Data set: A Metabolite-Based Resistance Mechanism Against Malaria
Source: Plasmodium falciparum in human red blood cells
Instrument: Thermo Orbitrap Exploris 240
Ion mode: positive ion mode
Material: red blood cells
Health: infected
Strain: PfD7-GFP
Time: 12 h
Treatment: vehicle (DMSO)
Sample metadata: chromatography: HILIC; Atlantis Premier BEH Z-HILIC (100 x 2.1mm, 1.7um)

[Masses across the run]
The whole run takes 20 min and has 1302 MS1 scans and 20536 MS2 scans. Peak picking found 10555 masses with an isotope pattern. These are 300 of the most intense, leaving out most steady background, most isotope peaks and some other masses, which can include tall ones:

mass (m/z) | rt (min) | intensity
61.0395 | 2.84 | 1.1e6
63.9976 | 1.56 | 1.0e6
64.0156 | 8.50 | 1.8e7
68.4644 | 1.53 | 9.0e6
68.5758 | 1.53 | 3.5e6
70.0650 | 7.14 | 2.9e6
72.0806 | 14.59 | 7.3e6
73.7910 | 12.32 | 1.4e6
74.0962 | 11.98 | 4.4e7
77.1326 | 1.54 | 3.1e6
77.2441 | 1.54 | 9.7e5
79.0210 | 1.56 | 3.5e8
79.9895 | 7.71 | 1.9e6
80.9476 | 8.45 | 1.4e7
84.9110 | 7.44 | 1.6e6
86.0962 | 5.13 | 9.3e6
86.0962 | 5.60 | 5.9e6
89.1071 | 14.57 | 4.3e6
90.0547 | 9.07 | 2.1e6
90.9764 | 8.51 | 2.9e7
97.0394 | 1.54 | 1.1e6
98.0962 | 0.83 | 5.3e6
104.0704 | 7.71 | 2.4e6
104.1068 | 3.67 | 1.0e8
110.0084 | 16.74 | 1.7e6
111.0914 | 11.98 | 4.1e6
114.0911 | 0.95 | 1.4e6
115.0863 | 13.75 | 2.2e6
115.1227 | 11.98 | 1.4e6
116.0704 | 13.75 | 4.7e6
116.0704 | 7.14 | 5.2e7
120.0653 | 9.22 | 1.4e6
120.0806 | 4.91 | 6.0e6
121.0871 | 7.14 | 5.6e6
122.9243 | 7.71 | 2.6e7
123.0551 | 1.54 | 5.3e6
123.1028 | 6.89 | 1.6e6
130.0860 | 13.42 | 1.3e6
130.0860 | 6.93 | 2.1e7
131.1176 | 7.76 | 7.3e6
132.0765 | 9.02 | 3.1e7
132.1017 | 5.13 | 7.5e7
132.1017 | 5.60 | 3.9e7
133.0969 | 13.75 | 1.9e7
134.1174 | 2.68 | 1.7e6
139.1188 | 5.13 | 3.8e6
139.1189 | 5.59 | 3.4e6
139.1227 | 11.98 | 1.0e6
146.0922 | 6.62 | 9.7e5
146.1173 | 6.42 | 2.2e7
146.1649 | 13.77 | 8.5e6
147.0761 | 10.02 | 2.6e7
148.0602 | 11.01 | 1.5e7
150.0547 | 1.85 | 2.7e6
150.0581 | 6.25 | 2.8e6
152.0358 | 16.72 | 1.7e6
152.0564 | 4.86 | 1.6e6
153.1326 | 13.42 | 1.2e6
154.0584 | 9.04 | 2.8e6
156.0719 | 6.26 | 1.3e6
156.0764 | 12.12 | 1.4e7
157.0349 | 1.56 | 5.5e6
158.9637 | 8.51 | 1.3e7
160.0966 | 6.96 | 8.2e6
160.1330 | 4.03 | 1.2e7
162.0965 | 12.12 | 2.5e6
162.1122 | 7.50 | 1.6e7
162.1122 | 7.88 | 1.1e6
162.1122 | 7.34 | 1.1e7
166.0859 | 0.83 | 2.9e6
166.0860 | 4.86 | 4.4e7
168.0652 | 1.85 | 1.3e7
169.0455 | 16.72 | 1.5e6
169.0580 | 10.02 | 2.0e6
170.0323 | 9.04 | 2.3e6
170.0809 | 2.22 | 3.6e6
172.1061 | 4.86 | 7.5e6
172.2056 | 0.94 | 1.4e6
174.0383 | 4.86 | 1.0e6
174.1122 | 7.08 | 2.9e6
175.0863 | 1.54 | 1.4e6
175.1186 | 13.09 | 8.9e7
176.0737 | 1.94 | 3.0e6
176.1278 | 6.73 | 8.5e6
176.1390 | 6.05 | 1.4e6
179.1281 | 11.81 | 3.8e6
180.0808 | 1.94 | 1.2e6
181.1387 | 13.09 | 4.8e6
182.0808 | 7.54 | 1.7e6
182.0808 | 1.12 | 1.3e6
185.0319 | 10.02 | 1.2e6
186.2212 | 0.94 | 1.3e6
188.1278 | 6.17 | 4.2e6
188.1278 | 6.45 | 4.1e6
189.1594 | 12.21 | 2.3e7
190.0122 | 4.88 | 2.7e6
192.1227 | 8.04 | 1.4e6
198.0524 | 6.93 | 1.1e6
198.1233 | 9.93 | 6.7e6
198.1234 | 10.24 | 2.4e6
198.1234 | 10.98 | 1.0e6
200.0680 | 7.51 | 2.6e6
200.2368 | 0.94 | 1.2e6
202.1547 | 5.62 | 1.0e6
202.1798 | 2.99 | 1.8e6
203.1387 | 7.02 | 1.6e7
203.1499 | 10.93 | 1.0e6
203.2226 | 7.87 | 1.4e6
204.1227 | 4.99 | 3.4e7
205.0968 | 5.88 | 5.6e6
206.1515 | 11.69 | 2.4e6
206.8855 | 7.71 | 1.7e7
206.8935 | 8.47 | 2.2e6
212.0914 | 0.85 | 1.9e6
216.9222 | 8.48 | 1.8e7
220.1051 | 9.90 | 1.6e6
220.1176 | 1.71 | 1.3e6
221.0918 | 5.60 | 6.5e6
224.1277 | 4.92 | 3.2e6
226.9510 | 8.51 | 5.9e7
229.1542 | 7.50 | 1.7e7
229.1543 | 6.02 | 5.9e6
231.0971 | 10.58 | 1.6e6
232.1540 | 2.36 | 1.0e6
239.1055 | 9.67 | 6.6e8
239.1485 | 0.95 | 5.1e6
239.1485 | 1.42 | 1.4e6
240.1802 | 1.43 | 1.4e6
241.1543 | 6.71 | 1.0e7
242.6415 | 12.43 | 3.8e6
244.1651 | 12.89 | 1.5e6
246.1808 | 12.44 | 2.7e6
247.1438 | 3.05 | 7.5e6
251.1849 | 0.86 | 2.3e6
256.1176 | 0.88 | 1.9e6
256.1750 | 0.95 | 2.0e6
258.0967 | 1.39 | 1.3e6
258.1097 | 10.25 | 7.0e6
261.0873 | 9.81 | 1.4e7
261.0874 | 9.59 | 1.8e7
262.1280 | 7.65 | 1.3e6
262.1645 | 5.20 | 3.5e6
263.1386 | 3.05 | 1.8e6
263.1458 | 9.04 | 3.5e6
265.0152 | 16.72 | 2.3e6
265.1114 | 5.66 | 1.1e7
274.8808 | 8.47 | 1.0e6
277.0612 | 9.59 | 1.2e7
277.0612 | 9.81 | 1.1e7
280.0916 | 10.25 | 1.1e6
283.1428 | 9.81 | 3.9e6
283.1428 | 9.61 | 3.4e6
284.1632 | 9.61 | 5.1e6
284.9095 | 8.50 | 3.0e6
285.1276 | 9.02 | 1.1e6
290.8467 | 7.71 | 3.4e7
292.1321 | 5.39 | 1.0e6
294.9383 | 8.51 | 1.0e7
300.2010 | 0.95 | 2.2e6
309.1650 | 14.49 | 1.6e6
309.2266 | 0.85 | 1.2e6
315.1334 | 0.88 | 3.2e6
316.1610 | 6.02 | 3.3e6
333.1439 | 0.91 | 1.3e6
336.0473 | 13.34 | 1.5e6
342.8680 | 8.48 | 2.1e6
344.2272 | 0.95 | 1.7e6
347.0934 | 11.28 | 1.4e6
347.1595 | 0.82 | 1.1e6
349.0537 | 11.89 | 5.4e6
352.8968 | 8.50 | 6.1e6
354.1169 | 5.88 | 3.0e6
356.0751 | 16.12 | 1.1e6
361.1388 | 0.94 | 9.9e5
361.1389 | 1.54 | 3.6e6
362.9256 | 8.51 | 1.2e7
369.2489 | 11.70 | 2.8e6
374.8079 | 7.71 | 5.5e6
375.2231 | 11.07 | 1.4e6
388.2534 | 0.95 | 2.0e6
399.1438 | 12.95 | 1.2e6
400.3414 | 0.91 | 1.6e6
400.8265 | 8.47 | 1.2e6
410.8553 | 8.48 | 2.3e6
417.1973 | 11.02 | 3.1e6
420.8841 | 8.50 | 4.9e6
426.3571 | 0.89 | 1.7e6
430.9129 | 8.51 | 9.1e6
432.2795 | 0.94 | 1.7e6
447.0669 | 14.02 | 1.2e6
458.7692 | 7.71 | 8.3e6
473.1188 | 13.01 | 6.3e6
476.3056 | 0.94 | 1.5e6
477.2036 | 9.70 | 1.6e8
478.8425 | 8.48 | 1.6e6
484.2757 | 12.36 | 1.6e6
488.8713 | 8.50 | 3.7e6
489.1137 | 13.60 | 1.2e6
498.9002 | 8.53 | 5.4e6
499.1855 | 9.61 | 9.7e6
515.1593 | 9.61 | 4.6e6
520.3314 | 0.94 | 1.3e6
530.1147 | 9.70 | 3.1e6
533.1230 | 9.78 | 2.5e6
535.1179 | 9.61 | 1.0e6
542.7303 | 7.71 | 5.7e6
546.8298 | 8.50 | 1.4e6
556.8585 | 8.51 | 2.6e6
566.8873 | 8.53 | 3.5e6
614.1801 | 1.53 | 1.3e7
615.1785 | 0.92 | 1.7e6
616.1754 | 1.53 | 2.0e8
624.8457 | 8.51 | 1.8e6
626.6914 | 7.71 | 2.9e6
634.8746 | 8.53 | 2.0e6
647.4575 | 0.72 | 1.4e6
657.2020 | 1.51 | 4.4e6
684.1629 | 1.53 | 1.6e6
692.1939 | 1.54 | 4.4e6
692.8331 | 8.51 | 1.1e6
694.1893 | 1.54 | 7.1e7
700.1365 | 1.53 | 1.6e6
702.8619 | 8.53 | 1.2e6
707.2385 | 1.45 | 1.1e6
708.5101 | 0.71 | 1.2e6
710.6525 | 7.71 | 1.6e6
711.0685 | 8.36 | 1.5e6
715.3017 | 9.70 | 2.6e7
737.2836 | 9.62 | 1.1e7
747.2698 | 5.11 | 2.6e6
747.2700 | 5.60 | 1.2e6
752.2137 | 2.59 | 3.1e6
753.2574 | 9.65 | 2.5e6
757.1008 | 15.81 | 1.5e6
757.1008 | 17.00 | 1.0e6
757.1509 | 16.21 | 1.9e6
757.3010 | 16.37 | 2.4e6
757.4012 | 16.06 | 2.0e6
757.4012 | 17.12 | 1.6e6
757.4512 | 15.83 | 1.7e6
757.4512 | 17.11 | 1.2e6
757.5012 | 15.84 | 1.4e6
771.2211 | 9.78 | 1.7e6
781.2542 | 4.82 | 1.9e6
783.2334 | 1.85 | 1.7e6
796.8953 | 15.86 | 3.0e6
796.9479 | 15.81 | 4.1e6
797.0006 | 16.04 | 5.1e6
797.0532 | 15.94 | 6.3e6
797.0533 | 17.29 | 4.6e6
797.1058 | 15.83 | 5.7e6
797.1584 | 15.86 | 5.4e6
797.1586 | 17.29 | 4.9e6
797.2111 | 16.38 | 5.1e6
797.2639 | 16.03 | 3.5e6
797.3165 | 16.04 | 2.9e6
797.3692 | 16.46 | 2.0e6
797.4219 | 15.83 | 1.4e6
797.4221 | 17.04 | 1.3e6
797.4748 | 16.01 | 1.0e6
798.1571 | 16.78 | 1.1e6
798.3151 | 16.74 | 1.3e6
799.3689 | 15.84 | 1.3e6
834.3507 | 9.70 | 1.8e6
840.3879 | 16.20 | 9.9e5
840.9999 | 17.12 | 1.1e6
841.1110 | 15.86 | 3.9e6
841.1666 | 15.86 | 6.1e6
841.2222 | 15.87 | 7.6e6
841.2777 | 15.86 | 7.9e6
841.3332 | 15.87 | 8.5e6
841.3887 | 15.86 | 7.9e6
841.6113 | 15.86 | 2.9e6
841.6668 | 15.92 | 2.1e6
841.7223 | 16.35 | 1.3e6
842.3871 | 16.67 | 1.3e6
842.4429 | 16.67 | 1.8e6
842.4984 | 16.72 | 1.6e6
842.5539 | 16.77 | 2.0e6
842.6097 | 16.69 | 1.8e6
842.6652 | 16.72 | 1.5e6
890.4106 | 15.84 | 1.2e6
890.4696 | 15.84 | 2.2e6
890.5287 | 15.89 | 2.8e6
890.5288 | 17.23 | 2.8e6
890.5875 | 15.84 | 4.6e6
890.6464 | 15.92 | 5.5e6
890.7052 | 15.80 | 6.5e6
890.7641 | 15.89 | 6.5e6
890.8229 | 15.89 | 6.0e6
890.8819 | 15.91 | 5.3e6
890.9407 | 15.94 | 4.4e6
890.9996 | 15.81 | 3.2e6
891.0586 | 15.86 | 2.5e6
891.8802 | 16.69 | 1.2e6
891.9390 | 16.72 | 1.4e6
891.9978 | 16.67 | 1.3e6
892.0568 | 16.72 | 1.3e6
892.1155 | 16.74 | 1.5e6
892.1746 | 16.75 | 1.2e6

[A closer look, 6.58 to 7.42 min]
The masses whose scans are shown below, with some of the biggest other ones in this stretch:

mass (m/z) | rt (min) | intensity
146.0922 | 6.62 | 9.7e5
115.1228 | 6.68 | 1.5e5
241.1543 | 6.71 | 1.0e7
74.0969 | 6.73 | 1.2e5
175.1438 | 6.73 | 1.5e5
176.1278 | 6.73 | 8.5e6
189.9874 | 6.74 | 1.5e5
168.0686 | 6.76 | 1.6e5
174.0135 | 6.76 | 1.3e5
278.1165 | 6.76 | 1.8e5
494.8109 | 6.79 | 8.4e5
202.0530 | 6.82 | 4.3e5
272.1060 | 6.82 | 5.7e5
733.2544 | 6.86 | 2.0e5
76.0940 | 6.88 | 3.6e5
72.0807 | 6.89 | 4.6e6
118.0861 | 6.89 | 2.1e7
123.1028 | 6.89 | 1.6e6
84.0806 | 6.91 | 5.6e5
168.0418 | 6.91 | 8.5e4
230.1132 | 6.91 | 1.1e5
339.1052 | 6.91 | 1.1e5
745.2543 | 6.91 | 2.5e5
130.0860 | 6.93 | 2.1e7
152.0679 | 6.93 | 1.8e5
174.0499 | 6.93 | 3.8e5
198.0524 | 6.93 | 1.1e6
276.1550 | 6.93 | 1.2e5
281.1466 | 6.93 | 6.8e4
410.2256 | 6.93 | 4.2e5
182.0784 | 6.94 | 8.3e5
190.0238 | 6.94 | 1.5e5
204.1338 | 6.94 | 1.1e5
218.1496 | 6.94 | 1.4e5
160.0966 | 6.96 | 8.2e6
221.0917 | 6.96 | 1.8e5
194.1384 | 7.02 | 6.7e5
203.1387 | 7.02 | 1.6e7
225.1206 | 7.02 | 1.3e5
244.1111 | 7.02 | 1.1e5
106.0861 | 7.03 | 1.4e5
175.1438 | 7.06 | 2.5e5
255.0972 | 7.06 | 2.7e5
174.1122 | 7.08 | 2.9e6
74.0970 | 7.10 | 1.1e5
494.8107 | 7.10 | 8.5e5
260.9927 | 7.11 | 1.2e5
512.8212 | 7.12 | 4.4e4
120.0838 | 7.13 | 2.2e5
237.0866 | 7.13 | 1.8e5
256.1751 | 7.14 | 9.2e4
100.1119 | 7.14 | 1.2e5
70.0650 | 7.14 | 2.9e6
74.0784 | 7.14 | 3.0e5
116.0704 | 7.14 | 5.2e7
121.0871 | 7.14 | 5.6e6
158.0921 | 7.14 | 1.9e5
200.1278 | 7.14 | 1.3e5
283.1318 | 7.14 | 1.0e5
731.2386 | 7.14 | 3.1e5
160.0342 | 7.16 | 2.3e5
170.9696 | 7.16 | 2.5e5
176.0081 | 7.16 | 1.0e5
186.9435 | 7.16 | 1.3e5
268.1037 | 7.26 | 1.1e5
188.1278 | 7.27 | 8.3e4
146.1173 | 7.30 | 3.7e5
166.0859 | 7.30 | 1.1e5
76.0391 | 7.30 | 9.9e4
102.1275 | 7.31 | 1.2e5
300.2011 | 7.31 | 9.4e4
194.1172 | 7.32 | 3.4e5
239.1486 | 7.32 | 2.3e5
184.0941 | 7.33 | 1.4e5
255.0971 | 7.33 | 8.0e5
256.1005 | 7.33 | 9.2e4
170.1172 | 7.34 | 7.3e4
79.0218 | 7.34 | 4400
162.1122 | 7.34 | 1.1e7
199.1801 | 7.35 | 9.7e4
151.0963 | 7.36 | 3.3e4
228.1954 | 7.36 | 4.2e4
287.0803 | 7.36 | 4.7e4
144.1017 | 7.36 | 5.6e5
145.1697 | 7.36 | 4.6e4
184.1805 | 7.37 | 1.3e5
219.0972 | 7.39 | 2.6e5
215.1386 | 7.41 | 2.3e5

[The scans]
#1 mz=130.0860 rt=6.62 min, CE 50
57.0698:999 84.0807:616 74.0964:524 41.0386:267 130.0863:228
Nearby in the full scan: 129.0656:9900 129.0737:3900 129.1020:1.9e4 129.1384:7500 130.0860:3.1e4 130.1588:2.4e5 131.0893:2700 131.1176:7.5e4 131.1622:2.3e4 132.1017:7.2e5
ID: C6H12NO2+; most likely C6H11NO2 as [M+H]+. No structure assigned. Estimated probability 0.96.
Peak assignments:
  130.0863: C6H12NO2+ precursor
  84.0807: C5H10N+ (CH2O2 lost)
  74.0964: C4H12N+ (C2O2 lost)
  57.0698: C4H9+ (C2H3NO2 lost)
  41.0386: C3H5+ (C3H7NO2 lost)
Candidates for C6H11NO2 [M+H]+, with the chance of each:
  Pipecolic acid, O=C(O)C1CCCCN1: 0.21
  2-imino-4-methylpentanoic acid, CC(C)CC(=N)C(=O)O: 0.03
  not listed: 0.76

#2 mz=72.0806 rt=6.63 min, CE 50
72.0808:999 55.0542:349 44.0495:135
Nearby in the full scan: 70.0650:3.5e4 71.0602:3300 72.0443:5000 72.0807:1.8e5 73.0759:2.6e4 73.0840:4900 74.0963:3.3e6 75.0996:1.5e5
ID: C4H10N+; most likely C4H9N as [M+H]+. No structure assigned. Estimated probability 0.88.
Peak assignments:
  72.0808: C4H10N+ precursor
  55.0542: C4H7+ (NH3 lost)
  44.0495: C2H6N+ (C2H4 lost)
Candidates, with the chance of each:
  Pyrrolidine, C1CCNC1 as [M+H]+: 0.22
  1-aminobutan-2-ol, CCC(O)CN as [M+H-H2O]+: 0.03
  not listed: 0.75

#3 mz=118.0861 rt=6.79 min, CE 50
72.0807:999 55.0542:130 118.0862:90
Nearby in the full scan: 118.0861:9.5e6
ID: The ion is C5H12NO2+. Estimated probability 1.00. Likely class: Carboxylic acids and derivatives.
Peak assignments:
  118.0862: C5H12NO2+ precursor
  72.0807: C4H10N+ (CH2O2 lost)
  55.0542: C4H7+ (CH5NO2 lost)

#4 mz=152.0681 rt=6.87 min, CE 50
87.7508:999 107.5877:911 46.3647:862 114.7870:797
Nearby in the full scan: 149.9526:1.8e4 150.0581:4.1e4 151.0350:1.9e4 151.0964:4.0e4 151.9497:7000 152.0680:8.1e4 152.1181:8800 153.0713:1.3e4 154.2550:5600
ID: This mass peaks at the same time as that of scan 1, and the two masses fit one molecule, C6H11NO2, as [M+H]+ there and [M+Na]+ here. So this ion is probably C6H11NNaO2+.

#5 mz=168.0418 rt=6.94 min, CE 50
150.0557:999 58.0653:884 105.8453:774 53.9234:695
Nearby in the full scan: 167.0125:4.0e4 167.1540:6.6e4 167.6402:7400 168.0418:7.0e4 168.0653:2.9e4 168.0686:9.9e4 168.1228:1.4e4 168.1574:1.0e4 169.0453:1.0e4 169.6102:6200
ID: This mass peaks at the same time as that of scan 1, and the two masses fit one molecule, C6H11NO2, as [M+H]+ there and [M+K]+ here. So this ion is probably C6H11KNO2+.

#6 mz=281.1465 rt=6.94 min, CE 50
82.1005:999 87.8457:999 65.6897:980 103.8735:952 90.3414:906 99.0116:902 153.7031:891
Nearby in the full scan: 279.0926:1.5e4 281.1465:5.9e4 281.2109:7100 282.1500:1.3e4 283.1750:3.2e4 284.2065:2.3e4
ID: Ion formula probably C12H22N2NaO4+. This ion alone may not settle the call. Much of the strong signal is not assigned to this ion.

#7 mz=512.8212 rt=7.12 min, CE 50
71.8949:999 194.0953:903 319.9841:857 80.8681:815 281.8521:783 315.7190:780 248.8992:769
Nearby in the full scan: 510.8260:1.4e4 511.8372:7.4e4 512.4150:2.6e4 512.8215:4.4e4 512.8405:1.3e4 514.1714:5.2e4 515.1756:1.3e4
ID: Likely inorganic or metal-containing ion. Estimated probability 0.65.

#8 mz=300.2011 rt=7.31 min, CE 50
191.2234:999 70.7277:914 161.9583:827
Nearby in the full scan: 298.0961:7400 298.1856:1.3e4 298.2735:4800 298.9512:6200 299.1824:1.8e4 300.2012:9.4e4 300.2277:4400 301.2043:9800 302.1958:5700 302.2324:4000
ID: Ion formula probably C12H30NO7+. This ion alone may not settle the call. Much of the strong signal is not assigned to this ion.

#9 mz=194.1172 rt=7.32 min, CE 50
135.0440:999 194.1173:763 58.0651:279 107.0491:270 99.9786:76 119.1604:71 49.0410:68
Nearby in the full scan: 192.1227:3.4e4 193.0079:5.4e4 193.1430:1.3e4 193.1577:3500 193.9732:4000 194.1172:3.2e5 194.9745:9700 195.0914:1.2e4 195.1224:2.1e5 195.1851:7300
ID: Mass differences fit C3H9N to 135.0440. By mass alone: 107.0491 C7H7O+, 58.0651 C3H8N+.

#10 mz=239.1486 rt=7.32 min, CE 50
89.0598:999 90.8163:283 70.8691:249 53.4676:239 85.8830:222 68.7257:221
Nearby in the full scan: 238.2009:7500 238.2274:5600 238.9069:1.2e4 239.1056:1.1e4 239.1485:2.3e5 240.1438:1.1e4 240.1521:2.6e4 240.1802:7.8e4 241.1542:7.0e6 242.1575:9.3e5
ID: The ion is C10H23O6+. A better scan would help confirm this. Much of the strong signal is not assigned to this ion.

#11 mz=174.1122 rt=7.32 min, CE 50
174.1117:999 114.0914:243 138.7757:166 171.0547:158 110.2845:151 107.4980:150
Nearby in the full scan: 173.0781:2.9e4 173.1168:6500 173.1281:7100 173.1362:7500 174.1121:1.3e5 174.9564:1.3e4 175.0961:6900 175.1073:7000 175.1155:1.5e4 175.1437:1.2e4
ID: The ion is C8H16NO3+. A better scan would help confirm this.

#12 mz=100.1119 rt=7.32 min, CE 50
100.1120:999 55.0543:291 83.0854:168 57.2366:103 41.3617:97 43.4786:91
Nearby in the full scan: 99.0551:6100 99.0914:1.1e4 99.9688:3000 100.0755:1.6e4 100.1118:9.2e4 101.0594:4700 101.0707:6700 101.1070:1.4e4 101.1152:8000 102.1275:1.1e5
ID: The ion is C6H14N+. Estimated probability 1.00.
Peak assignments:
  100.1120: C6H14N+ precursor
  83.0854: C6H11+ (NH3 lost)
  55.0543: C4H7+ (C2H7N lost)

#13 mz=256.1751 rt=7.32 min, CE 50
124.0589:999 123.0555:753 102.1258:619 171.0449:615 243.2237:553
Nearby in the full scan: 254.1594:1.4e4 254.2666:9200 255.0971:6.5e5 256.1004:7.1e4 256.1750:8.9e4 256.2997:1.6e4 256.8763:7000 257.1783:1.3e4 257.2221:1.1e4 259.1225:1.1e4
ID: Ion formula probably C10H26NO6+. This ion alone may not settle the call. Much of the strong signal is not assigned to this ion. The spectrum may be mixed.

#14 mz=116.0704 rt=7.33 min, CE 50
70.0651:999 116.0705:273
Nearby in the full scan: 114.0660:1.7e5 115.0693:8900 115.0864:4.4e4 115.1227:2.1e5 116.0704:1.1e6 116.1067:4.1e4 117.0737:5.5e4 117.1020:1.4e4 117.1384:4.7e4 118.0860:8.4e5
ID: C5H10NO2+; most likely C5H9NO2 as [M+H]+. No structure assigned. Estimated probability 0.71. Likely class: Carboxylic acids and derivatives. A better scan would help confirm this.
Peak assignments:
  116.0705: C5H10NO2+ precursor
  70.0651: C4H8N+ (CH2O2 lost)
Candidates for C5H9NO2 [M+H]+, with the chance of each:
  Proline, O=C(O)C1CCCN1: 0.33
  not listed: 0.67

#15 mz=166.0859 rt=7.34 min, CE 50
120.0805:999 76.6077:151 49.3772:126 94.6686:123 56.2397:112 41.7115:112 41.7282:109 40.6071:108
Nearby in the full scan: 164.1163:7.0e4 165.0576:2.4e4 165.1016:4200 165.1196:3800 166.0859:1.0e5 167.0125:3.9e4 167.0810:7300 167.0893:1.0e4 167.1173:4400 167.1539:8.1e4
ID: C9H12NO2+; most likely C9H11NO2 as [M+H]+. No structure assigned. A better scan would help confirm this. Estimated probability 0.78.
Peak assignments:
  120.0805: C8H10N+ (CH2O2 lost)
Candidates for C9H11NO2 [M+H]+, with the chance of each:
  Phenylalanine, NC(Cc1ccccc1)C(=O)O: 0.13
  not listed: 0.87

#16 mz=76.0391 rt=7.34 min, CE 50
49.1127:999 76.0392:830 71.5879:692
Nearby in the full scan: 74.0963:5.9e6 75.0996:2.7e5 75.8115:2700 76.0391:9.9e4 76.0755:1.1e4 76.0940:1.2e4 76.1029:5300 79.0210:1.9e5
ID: Ion formula probably C2H6NO2+. A better scan would help confirm this. Much of the strong signal is not assigned to this ion.

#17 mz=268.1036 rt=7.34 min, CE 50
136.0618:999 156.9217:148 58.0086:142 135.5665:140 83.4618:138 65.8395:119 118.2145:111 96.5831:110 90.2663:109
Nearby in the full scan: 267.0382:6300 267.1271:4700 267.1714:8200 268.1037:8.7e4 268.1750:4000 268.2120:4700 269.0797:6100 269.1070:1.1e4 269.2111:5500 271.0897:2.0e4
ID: The ion is C10H14N5O4+. Much of the strong signal is not assigned to this ion.

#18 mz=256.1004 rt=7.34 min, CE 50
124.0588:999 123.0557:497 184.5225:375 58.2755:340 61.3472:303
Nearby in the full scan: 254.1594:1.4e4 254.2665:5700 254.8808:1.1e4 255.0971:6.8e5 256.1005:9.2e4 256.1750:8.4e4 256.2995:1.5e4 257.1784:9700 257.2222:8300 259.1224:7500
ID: The ion is C11H15N2O5+. What was isolated is the M+1 isotope of that ion. The spectrum may be mixed.

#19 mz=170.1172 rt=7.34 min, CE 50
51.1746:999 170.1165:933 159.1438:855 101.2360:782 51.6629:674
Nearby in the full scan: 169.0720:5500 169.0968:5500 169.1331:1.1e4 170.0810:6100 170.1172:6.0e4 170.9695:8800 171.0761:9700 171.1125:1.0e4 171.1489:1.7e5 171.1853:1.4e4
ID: Ion formula probably C9H16NO2+. A better scan would help confirm this. Much of the strong signal is not assigned to this ion.

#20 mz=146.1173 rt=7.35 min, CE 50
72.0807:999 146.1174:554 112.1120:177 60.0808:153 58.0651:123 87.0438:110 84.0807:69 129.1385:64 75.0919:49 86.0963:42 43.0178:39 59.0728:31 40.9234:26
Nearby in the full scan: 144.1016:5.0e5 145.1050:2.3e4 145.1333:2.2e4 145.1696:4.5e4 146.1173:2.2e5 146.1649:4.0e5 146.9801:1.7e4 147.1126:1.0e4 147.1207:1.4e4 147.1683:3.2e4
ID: The ion is C7H16NO2+. Estimated probability 1.00.
Peak assignments:
  146.1174: C7H16NO2+ precursor
  87.0438: C4H7O2+ (C3H9N lost)
  86.0963: C5H12N+ (C2H4O2 lost)
  84.0807: C5H10N+ (C2H6O2 lost)
  72.0807: C4H10N+ (C3H6O2 lost)
  60.0808: C3H10N+ (C4H6O2 lost)
  58.0651: C3H8N+ (C4H8O2 lost)

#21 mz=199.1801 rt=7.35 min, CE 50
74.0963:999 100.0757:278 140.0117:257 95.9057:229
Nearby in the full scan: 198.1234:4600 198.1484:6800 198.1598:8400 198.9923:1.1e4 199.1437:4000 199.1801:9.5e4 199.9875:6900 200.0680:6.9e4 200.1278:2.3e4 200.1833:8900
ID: C11H23N2O+; most likely C11H22N2O as [M+H]+. No structure assigned. Estimated probability 0.81. Likely class: Organic carbonic acids and derivatives.
Peak assignments:
  100.0757: C5H10NO+ (C6H13N lost)
  74.0963: C4H12N+
Candidates for C11H22N2O [M+H]+, with the chance of each:
  3-cyclohexyl-1,1-diethylurea, CCN(CC)C(=O)NC1CCCCC1: 0.37
  not listed: 0.63

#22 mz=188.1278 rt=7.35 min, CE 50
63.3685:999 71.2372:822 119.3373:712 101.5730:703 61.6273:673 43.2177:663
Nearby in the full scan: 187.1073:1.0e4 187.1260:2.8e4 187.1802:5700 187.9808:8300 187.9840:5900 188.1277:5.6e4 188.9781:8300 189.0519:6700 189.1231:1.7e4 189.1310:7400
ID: The ion is C9H18NO3+. A better scan would help confirm this. Much of the strong signal is not assigned to this ion.

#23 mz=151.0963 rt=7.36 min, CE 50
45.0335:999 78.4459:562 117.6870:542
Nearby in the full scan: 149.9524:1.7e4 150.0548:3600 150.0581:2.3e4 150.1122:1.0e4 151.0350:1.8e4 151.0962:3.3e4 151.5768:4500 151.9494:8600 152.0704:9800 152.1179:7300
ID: The ion is C6H15O4+. A better scan would help confirm this. Much of the strong signal is not assigned to this ion.

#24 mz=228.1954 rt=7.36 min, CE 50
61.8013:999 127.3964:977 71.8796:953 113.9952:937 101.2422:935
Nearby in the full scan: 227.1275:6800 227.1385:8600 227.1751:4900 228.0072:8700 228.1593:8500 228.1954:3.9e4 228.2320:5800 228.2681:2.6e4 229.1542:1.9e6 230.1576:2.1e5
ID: The ion is C13H26NO2+. A better scan would help confirm this. Much of the strong signal is not assigned to this ion. The spectrum may be mixed.

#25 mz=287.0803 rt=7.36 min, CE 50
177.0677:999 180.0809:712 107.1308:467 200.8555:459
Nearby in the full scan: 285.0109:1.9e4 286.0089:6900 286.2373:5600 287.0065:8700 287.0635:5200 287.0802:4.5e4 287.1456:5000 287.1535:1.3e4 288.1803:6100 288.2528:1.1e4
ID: Ion formula probably C9H21O6P2+. A better scan would help confirm this. Much of the strong signal is not assigned to this ion.

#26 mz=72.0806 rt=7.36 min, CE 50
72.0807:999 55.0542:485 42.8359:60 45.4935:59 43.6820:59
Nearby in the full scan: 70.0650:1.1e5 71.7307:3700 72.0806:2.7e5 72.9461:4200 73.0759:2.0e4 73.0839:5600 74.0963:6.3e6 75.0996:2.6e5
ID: This mass peaks at the same time as that of scan 3, whose fragments include this mass, so it may be a piece broken off in the ion source. Going by this scan only: The ion is C4H10N+. A better scan would help confirm this. Estimated probability 0.98.
Peak assignments:
  72.0807: C4H10N+ precursor
  55.0542: C4H7+ (NH3 lost)

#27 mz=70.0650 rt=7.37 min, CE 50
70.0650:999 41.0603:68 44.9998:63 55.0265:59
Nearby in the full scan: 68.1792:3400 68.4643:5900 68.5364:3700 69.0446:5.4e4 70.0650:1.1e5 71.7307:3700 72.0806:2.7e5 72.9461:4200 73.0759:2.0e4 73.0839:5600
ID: Comes out with scan 14, which has this ion among its fragments, so it may be a piece broken off in the ion source. Going by this scan only: The ion is C4H8N+. May be an in-source fragment.

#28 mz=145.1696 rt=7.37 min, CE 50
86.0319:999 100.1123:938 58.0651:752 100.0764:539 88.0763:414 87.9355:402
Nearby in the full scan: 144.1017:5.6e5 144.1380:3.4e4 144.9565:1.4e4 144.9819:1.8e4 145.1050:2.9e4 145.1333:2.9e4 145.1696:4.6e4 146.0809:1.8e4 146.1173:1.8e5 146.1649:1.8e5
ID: Ion formula probably C8H21N2+. The spectrum may be mixed.

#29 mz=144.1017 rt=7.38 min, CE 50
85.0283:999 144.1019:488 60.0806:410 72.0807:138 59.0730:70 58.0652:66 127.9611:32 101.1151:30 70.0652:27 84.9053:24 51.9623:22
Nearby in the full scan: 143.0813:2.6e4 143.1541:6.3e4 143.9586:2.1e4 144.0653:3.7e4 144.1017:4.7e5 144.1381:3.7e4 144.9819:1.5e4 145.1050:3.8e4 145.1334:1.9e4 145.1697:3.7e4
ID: The ion is C7H14NO2+. Estimated probability 1.00.
Peak assignments:
  144.1019: C7H14NO2+ precursor
  85.0283: C4H5O2+ (C3H9N lost)
  72.0807: C4H10N+ (C3H4O2 lost)
  60.0806: C3H10N+ (C4H4O2 lost)
  58.0652: C3H8N+ (C4H6O2 lost)

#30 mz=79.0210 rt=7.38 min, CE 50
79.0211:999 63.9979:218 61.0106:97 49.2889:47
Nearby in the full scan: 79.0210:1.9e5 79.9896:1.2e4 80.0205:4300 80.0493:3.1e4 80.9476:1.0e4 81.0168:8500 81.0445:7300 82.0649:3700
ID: C2H6OS, seen as [M+H]+; assigned to Dimethyl sulfoxide, C[S+](C)[O-]. Estimated probability 0.90.
Peak assignments:
  79.0211: C2H7OS+ precursor
  61.0106: C2H5S+ (H2O lost)
Candidates for C2H6OS [M+H]+, with the chance of each:
  Dimethyl sulfoxide, C[S+](C)[O-]: 0.90
  not listed: 0.10

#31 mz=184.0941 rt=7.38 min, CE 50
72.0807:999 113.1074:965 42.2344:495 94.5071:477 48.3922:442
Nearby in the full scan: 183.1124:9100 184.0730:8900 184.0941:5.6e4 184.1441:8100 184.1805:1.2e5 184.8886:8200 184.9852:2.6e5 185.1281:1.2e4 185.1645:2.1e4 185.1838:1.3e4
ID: Ion formula probably C7H15NNaO3+. A better scan would help confirm this. Much of the strong signal is not assigned to this ion. The spectrum may be mixed.

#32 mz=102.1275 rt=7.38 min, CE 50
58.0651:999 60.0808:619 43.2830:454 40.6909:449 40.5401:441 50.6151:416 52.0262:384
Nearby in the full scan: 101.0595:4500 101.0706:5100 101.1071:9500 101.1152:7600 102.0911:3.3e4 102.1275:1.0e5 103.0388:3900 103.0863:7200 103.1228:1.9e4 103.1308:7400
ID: The ion is C6H16N+. Much of the strong signal is not assigned to this ion.

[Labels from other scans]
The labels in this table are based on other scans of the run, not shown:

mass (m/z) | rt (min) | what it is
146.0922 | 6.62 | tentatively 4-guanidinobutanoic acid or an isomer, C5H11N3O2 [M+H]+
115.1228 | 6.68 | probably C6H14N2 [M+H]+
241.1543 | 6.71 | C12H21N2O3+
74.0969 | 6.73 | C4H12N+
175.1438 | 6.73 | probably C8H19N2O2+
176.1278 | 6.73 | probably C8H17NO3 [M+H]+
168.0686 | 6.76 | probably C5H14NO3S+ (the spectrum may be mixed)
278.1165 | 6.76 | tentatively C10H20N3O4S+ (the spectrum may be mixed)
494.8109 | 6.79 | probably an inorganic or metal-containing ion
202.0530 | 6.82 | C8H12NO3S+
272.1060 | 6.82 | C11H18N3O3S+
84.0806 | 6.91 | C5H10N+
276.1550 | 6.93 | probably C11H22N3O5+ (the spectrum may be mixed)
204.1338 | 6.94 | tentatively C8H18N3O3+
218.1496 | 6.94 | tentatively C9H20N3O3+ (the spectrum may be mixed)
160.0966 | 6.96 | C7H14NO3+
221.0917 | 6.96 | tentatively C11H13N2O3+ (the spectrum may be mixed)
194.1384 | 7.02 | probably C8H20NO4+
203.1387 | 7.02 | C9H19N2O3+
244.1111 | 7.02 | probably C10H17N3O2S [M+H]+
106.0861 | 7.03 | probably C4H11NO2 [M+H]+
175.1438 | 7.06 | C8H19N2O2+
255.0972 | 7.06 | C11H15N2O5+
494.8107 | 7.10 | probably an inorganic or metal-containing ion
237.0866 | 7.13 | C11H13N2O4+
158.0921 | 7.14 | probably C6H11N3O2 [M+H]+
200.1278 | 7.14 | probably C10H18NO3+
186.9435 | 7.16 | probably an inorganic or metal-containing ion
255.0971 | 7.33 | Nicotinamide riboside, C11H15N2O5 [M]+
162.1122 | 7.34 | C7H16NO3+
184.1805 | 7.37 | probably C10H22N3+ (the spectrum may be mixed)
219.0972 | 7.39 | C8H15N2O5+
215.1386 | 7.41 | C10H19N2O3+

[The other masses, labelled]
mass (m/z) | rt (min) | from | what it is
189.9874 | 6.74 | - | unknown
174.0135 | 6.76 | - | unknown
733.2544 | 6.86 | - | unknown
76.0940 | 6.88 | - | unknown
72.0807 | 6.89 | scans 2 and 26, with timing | C4H10N+, probably an in-source fragment of the molecule that gives 118.0861 (C5H12NO2+)
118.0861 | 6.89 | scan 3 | C5H12NO2+
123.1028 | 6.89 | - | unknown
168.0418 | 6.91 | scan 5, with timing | probably [M+K]+ of the molecule that gives 130.0860 (C6H11NO2)
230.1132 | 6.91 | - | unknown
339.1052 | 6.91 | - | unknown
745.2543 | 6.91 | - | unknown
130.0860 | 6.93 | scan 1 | probably C6H11NO2 [M+H]+
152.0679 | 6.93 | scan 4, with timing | probably [M+Na]+ of the molecule that gives 130.0860 (C6H11NO2)
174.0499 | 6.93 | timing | probably [M+2Na-H]+ of the molecule that gives 130.0860 (C6H11NO2)
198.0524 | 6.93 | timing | probably [M+K]+ of the molecule that gives 160.0966 (C7H13NO3)
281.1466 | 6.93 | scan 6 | tentatively C12H22N2NaO4+ (the spectrum may be mixed)
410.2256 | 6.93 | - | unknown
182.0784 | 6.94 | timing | probably [M+Na]+ of the molecule that gives 160.0966 (C7H13NO3)
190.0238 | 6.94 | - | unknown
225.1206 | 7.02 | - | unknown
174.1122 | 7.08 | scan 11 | probably C8H16NO3+
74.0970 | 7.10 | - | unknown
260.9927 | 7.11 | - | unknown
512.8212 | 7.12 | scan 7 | probably an inorganic or metal-containing ion
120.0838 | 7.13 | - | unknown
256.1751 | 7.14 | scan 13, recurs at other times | tentatively C10H26NO6+ (the spectrum may be mixed) (perhaps background, or a peak's tail)
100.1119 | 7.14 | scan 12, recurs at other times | C6H14N+ (perhaps background, or a peak's tail)
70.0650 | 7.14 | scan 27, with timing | C4H8N+, probably an in-source fragment of the molecule that gives 116.0704 (C5H9NO2)
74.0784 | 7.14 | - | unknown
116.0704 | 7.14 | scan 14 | probably C5H9NO2 [M+H]+
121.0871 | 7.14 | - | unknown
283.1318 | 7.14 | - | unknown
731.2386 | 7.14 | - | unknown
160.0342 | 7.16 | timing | probably [M+2Na-H]+ of the molecule that gives 116.0704 (C5H9NO2)
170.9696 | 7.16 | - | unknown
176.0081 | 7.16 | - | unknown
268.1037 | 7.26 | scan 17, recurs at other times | probably C10H14N5O4+ (the spectrum may be mixed) (perhaps background, or a peak's tail)
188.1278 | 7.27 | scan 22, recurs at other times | probably C9H18NO3+ (the spectrum may be mixed) (perhaps background, or a peak's tail)
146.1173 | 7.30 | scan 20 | C7H16NO2+
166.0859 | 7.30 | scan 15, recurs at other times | probably C9H11NO2 [M+H]+ (perhaps background, or a peak's tail)
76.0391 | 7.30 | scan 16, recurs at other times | tentatively C2H6NO2+ (the spectrum may be mixed) (perhaps background, or a peak's tail)
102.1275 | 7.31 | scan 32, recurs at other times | probably C6H16N+ (the spectrum may be mixed) (perhaps background, or a peak's tail)
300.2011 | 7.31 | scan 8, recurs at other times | tentatively C12H30NO7+ (the spectrum may be mixed) (perhaps background, or a peak's tail)
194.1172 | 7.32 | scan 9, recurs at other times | unknown (perhaps background, or a peak's tail)
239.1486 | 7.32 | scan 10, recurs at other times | probably C10H23O6+ (the spectrum may be mixed) (perhaps background, or a peak's tail)
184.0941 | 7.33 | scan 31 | tentatively C7H15NNaO3+ (the spectrum may be mixed)
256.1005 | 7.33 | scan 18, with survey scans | probably an isotope peak of 255.0971
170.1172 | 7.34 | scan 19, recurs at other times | tentatively C9H16NO2+ (the spectrum may be mixed) (perhaps background, or a peak's tail)
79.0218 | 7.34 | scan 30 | Dimethyl sulfoxide, C2H6OS [M+H]+, usually a lab contaminant
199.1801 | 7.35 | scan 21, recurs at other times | probably C11H22N2O [M+H]+ (perhaps background, or a peak's tail)
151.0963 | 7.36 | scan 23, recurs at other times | probably C6H15O4+ (the spectrum may be mixed) (perhaps background, or a peak's tail)
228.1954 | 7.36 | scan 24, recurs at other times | probably C13H26NO2+ (the spectrum may be mixed) (perhaps background, or a peak's tail)
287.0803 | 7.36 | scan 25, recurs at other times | tentatively C9H21O6P2+ (the spectrum may be mixed) (perhaps background, or a peak's tail)
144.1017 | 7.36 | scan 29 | C7H14NO2+
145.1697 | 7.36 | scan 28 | tentatively C8H21N2+ (the spectrum may be mixed)

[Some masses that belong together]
- At 6.93 min, 4 masses probably come from one molecule, C6H11NO2: 130.0860 [M+H]+, 152.0679 [M+Na]+, 168.0418 [M+K]+ and 174.0499 [M+2Na-H]+.
- At 6.96 min, 3 masses probably come from one molecule, C7H13NO3: 160.0966 [M+H]+, 182.0784 [M+Na]+ and 198.0524 [M+K]+.
- At 7.14 min, 3 masses probably come from one molecule, C5H9NO2: 116.0704 [M+H]+, 160.0342 [M+2Na-H]+ and 70.0650 fragment.